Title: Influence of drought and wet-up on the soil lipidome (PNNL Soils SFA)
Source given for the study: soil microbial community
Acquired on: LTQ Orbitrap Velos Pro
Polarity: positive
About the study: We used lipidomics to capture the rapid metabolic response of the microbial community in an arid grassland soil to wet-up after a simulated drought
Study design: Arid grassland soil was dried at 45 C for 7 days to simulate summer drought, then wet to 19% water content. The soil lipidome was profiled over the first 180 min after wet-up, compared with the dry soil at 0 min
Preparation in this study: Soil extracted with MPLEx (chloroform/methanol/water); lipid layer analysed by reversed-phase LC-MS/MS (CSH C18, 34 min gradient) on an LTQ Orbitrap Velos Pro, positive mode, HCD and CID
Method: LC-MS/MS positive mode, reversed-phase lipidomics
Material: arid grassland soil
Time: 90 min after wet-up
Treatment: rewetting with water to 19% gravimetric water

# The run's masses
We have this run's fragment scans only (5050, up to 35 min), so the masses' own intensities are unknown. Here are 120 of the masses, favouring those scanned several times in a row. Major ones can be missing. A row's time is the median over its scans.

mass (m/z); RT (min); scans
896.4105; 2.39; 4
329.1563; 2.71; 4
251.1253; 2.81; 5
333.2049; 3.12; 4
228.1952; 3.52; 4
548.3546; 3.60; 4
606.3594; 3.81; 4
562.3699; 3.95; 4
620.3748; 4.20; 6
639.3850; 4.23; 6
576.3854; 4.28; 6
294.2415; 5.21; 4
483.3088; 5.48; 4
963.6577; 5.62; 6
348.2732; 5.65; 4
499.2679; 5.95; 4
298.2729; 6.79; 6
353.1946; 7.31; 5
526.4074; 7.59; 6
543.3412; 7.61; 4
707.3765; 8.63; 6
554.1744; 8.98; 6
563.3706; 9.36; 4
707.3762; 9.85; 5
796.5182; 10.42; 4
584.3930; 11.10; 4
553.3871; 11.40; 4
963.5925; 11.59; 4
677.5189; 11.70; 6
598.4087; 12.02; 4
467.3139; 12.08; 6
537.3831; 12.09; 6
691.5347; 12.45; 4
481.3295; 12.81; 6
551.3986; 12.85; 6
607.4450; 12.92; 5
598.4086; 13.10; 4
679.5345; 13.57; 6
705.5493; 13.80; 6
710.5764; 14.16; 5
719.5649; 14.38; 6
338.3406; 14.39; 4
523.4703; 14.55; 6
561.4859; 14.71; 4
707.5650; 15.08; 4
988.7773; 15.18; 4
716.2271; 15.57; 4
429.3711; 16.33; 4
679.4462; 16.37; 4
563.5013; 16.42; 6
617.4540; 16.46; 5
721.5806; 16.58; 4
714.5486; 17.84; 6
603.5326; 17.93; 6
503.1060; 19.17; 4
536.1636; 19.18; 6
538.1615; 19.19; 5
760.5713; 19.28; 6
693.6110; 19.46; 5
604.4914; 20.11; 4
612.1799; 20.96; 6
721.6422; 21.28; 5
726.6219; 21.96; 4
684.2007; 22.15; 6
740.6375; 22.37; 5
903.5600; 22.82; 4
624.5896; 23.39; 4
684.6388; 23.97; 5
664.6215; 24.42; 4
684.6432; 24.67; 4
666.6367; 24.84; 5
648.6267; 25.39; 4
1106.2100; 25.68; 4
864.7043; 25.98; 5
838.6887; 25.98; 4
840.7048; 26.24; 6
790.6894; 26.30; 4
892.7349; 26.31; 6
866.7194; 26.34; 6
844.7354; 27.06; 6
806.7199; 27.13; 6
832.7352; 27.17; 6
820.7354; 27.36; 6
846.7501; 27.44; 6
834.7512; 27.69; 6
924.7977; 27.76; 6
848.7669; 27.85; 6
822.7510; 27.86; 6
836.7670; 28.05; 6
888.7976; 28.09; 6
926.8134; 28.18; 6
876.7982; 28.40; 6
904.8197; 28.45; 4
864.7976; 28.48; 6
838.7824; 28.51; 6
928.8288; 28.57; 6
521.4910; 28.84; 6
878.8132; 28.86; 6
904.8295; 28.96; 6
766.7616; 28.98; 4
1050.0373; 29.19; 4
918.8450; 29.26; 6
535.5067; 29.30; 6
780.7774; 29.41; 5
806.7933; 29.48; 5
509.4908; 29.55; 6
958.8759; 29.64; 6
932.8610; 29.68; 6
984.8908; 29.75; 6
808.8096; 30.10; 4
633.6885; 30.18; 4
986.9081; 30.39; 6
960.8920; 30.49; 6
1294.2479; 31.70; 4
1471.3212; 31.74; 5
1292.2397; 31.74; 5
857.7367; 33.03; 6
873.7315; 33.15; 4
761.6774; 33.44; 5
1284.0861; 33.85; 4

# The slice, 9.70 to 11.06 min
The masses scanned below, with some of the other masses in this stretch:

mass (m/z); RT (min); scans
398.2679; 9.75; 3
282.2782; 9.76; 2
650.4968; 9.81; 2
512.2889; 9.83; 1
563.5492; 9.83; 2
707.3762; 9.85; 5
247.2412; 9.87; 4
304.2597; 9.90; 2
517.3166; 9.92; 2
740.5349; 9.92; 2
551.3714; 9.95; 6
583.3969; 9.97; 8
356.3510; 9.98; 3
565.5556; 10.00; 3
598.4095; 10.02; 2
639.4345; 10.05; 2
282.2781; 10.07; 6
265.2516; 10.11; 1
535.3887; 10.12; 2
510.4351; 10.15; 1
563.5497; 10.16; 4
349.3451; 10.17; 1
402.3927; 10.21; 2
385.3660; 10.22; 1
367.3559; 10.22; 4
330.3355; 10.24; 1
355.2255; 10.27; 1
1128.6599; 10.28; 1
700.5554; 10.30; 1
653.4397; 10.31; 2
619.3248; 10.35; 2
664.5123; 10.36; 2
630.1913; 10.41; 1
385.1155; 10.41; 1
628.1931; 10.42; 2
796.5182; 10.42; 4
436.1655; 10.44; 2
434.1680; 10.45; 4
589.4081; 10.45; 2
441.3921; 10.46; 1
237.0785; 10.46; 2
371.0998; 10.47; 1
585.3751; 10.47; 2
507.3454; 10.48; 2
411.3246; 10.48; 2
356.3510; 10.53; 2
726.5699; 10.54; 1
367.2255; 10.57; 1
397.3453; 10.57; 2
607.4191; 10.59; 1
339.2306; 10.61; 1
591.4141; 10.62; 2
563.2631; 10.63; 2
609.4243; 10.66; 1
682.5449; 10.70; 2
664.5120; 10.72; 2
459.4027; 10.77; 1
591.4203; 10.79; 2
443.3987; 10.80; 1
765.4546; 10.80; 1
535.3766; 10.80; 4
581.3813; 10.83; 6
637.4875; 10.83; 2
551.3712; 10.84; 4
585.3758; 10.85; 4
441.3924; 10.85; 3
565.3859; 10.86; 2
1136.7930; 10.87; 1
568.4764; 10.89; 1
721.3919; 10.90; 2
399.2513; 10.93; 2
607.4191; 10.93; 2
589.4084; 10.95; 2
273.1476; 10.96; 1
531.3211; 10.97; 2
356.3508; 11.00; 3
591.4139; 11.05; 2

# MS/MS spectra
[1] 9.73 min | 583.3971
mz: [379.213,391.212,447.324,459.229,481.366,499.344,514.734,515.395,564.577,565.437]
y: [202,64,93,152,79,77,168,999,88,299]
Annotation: Composition C36H55O6+; not identified further. A better scan would help confirm this. Some main peaks are unassigned, so the spectrum may be mixed.

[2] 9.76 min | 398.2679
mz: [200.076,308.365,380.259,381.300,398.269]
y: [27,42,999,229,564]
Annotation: Likely formula C25H35NO3 ([M+H]+, ion C25H36NO3+). A better scan would help confirm this. Confidence 0.91.
Fragment ions: 380.259: C25H34NO2+ loss of H2O; 398.269: C25H36NO3+ (precursor)

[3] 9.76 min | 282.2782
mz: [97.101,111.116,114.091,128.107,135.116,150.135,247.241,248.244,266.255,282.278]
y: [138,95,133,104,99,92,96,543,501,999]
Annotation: Composition C18H36NO+; not identified further.

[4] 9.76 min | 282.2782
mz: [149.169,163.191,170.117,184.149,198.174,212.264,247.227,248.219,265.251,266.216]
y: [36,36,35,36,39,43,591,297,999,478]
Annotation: Composition C18H36NO+; not identified further.

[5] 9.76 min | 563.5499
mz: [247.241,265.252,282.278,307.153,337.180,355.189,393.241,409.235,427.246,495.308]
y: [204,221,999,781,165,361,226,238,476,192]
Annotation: Composition C36H71N2O2+; not identified further. A better scan would help confirm this.

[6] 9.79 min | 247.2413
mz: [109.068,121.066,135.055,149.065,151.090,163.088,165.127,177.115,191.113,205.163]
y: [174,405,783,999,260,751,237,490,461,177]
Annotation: Composition C18H31+; not identified further. A better scan would help confirm this. Some main peaks are unassigned, so the spectrum may be mixed.

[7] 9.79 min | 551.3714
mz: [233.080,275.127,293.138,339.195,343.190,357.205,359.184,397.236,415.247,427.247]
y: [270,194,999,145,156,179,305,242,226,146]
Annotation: Tentative composition C35H51O5+. Confidence 0.76. Class: Prenol lipids.
Fragment ions: 233.080: C13H13O4+; 275.127: C16H19O4+; 293.138: C16H21O5+; 339.195: C22H27O3+; 343.190: C21H27O4+; 357.205: C22H29O4+; 359.184: C21H27O5+; 397.236: C25H33O4+; 415.247: C25H35O5+; 427.247: C26H35O5+

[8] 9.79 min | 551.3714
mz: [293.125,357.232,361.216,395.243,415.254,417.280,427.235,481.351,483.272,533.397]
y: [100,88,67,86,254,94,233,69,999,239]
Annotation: Tentative composition C35H51O5+. A better scan would help confirm this. Some main peaks are unassigned, so the spectrum may be mixed.

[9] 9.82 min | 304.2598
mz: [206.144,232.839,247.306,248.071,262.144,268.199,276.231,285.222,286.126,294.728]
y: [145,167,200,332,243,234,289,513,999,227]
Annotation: Composition C18H35NNaO+; not identified further. Another ion of the same compound would help confirm this. Some main peaks are unassigned, so the spectrum may be mixed.

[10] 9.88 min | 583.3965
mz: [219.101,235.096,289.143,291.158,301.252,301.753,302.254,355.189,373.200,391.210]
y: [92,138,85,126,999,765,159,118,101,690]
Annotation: Tentative composition C36H55O6+. A better scan would help confirm this. Confidence 0.71.
Fragment ions: 219.101: C13H15O3+; 235.096: C13H15O4+; 289.143: C17H21O4+; 291.158: C17H23O4+; 301.252: C21H33O+; 355.189: C22H27O4+; 373.200: C22H29O5+; 391.210: C22H31O6+

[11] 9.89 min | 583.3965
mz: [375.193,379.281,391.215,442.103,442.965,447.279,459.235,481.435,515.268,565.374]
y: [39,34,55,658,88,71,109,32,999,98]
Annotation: Composition C36H55O6+; not identified further. A better scan would help confirm this. Some main peaks are unassigned, so the spectrum may be mixed.

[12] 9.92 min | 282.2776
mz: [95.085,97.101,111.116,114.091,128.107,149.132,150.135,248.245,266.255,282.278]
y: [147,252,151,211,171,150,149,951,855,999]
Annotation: Composition C18H36NO+; not identified further. Some main peaks are unassigned, so the spectrum may be mixed.

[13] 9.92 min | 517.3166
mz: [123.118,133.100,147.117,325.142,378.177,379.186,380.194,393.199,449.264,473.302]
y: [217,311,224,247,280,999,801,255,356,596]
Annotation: Small ions: 133.100 C10H13+.

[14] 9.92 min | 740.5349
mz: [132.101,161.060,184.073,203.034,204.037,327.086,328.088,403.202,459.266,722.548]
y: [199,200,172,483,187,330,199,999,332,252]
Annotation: Small ions: 132.101 C6H14NO2+.

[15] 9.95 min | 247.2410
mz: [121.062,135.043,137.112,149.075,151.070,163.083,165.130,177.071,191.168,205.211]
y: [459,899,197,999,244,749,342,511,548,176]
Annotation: Composition C18H31+; not identified further. A better scan would help confirm this. Some main peaks are unassigned, so the spectrum may be mixed.

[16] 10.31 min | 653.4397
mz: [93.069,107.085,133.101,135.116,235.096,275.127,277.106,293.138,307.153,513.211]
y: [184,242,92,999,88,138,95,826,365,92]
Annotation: Formula candidates: C40H61O7+, score 0.52. If right, neutral C40H60O7, [M+H]+. Assuming C40H61O7+: assigned product ions: 307.153 C17H23O5+, 293.138 C16H21O5+, 277.106 C15H17O5+, 275.127 C16H19O4+, 235.096 C13H15O4+, 135.116 C10H15+, 133.101 C10H13+, 107.085 C8H11+, 93.069 C7H9+.

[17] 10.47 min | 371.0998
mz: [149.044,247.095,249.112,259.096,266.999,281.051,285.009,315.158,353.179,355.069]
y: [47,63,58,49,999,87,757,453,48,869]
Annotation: Reads as siloxane background ion. Confidence 0.95.

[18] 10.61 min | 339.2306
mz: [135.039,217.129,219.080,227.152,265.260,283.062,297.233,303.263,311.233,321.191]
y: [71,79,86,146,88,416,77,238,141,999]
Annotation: Tentative composition C23H31O2+. Possibly formed in the source. Some main peaks are unassigned, so the spectrum may be mixed.

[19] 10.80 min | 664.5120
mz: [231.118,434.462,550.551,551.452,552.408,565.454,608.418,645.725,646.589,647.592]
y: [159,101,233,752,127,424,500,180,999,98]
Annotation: Tentative composition C39H70NO7+. A better scan would help confirm this.

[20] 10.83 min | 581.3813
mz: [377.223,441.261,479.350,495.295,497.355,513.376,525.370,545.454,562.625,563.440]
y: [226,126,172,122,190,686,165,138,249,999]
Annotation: Tentative composition C36H53O6+. A better scan would help confirm this. Some main peaks are unassigned, so the spectrum may be mixed.

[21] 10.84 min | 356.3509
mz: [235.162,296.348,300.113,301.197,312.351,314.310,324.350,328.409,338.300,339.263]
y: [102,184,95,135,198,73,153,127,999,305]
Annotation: Tentative composition C22H46NO2+.

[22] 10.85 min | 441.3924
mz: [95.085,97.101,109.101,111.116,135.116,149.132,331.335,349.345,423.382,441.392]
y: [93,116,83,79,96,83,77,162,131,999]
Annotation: Tentatively the lipid MG 24:1 (C27H52O4, [M+H]+). Confidence 0.67.
Fragment ions: 95.085: C7H11+; 97.101: C7H13+; 109.101: C8H13+; 111.116: C8H15+; 135.116: C10H15+; 149.132: C11H17+; 331.335: C24H43+; 349.345: C24H45O+ loss of C3H8O3; 423.382: C27H51O3+ loss of H2O; 441.392: C27H53O4+ (precursor)

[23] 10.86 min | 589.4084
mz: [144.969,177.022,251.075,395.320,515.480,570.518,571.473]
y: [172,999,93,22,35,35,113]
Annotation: Tentative composition C30H62KO8+. Another ion of the same compound would help confirm this. Some main peaks are unassigned, so the spectrum may be mixed.

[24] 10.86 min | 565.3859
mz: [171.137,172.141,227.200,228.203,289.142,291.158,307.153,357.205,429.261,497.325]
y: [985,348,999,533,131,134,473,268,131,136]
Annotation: Tentative composition C36H53O5+. Confidence 0.74.
Fragment ions: 171.137: C10H19O2+; 227.200: C14H27O2+; 289.142: C17H21O4+; 291.158: C17H23O4+; 307.153: C17H23O5+; 357.205: C22H29O4+; 429.261: C26H37O5+; 497.325: C31H45O5+ loss of C5H8

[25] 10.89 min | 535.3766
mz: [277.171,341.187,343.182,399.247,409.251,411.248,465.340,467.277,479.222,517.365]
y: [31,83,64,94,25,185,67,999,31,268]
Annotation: Tentative composition C35H51O4+. A better scan would help confirm this. Some main peaks are unassigned, so the spectrum may be mixed.

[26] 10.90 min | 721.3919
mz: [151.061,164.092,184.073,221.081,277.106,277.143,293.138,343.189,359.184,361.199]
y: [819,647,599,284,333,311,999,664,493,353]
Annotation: Small ions: 164.092 C7H10N5+.

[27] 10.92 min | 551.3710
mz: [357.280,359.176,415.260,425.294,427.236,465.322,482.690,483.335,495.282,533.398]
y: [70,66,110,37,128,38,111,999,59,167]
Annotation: Tentative composition C35H51O5+. A better scan would help confirm this. Some main peaks are unassigned, so the spectrum may be mixed.

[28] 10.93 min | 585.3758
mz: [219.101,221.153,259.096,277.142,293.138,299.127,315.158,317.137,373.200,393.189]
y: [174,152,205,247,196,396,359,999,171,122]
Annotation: Tentative composition C35H53O7+. Confidence 0.78.
Fragment ions: 219.101: C13H15O3+; 221.153: C14H21O2+; 259.096: C15H15O4+; 277.142: C16H21O4+; 293.138: C16H21O5+; 299.127: C18H19O4+; 315.158: C19H23O4+; 317.137: C18H21O5+; 373.200: C22H29O5+; 393.189: C21H29O7+

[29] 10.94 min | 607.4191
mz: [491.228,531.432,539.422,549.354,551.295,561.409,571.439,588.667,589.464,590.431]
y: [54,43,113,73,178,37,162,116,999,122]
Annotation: Tentative composition C35H59O8+. A better scan would help confirm this. Some main peaks are unassigned, so the spectrum may be mixed.

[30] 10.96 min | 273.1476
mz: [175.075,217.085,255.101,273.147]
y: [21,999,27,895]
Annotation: Tentative composition C17H21O3+. Confidence 0.77.
Fragment ions: 217.085: C13H13O3+ loss of C4H8; 273.147: C17H21O3+ (precursor)

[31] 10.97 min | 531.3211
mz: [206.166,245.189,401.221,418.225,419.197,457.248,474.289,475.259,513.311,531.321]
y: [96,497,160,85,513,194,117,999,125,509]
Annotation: Neutral losses: H2O to 513.311, C4H8 to 475.259. Formula candidates: C31H48O5P+, score 0.48.

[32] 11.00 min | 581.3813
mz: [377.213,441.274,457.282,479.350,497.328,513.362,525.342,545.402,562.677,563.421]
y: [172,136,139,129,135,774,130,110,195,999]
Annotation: Tentative composition C36H53O6+. A better scan would help confirm this. Some main peaks are unassigned, so the spectrum may be mixed.

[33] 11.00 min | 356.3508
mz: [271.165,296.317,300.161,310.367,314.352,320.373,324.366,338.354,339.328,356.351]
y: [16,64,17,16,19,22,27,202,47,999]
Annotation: Tentative composition C22H46NO2+.

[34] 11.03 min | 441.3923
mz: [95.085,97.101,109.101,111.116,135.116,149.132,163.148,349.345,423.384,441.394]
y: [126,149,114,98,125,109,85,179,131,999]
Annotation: Tentatively the lipid MG 24:1 (C27H52O4, [M+H]+). Confidence 0.67.
Fragment ions: 95.085: C7H11+; 97.101: C7H13+; 109.101: C8H13+; 111.116: C8H15+; 135.116: C10H15+; 149.132: C11H17+; 163.148: C12H19+; 349.345: C24H45O+ loss of C3H8O3; 441.394: C27H53O4+ (precursor)

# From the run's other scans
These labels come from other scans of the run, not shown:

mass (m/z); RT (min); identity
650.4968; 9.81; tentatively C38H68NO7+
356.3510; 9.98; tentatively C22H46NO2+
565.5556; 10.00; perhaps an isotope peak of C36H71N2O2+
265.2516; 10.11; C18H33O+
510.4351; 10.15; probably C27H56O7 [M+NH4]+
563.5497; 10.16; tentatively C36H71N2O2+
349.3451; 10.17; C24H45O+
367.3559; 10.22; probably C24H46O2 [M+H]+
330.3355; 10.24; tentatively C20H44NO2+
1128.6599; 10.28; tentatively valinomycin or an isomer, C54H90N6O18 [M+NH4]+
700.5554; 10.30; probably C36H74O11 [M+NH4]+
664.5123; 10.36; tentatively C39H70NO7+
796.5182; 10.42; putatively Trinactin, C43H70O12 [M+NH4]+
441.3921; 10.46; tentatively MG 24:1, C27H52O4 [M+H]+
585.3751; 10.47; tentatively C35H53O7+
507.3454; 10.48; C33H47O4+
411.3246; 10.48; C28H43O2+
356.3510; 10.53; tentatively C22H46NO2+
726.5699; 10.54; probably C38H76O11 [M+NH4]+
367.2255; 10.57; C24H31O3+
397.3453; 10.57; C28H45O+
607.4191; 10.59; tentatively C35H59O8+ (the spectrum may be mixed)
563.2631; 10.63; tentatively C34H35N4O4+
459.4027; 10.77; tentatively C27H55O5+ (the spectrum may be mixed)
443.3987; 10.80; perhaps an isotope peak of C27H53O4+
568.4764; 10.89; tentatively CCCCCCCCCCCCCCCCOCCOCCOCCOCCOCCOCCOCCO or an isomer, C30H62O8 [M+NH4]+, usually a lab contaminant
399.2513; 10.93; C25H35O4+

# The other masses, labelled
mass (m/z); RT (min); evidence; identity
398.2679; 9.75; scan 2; probably C25H35NO3 [M+H]+
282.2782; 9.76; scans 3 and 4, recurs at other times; probably C18H36NO+ (perhaps background, or a peak's tail)
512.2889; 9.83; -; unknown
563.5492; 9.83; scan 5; probably C36H71N2O2+
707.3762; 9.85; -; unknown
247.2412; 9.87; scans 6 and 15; probably C18H31+ (the spectrum may be mixed)
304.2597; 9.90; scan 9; probably C18H35NNaO+ (the spectrum may be mixed)
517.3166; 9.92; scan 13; unknown
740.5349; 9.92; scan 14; unknown
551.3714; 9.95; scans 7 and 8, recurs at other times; tentatively C35H51O5+ (perhaps background, or a peak's tail)
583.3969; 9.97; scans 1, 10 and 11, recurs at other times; probably C36H55O6+ (the spectrum may be mixed) (perhaps background, or a peak's tail)
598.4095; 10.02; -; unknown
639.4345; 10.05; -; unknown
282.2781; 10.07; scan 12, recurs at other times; probably C18H36NO+ (the spectrum may be mixed) (perhaps background, or a peak's tail)
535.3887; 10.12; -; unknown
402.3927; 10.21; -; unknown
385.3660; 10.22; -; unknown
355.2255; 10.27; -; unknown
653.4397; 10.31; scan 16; unknown
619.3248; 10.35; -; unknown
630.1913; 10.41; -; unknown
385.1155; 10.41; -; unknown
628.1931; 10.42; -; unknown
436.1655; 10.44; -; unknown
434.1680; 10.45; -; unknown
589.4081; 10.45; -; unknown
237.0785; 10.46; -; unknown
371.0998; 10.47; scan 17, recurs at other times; probably a siloxane background ion (perhaps background, or a peak's tail)
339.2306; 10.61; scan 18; tentatively C23H31O2+ (the spectrum may be mixed)
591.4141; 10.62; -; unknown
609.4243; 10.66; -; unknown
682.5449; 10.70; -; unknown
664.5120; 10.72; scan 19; tentatively C39H70NO7+
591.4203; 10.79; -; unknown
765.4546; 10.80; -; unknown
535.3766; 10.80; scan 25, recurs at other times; tentatively C35H51O4+ (the spectrum may be mixed) (perhaps background, or a peak's tail)
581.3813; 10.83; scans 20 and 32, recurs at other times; tentatively C36H53O6+ (the spectrum may be mixed) (perhaps background, or a peak's tail)
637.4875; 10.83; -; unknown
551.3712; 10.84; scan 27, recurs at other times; tentatively C35H51O5+ (the spectrum may be mixed) (perhaps background, or a peak's tail)
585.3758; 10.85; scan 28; tentatively C35H53O7+
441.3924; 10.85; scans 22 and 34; tentatively MG 24:1, C27H52O4 [M+H]+
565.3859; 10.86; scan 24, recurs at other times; tentatively C36H53O5+ (perhaps background, or a peak's tail)
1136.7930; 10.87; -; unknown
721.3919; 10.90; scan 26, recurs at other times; unknown (perhaps background, or a peak's tail)
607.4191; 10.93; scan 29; tentatively C35H59O8+ (the spectrum may be mixed)
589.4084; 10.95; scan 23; tentatively C30H62KO8+ (the spectrum may be mixed)
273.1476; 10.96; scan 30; tentatively C17H21O3+
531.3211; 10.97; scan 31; unknown
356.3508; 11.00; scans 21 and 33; tentatively C22H46NO2+
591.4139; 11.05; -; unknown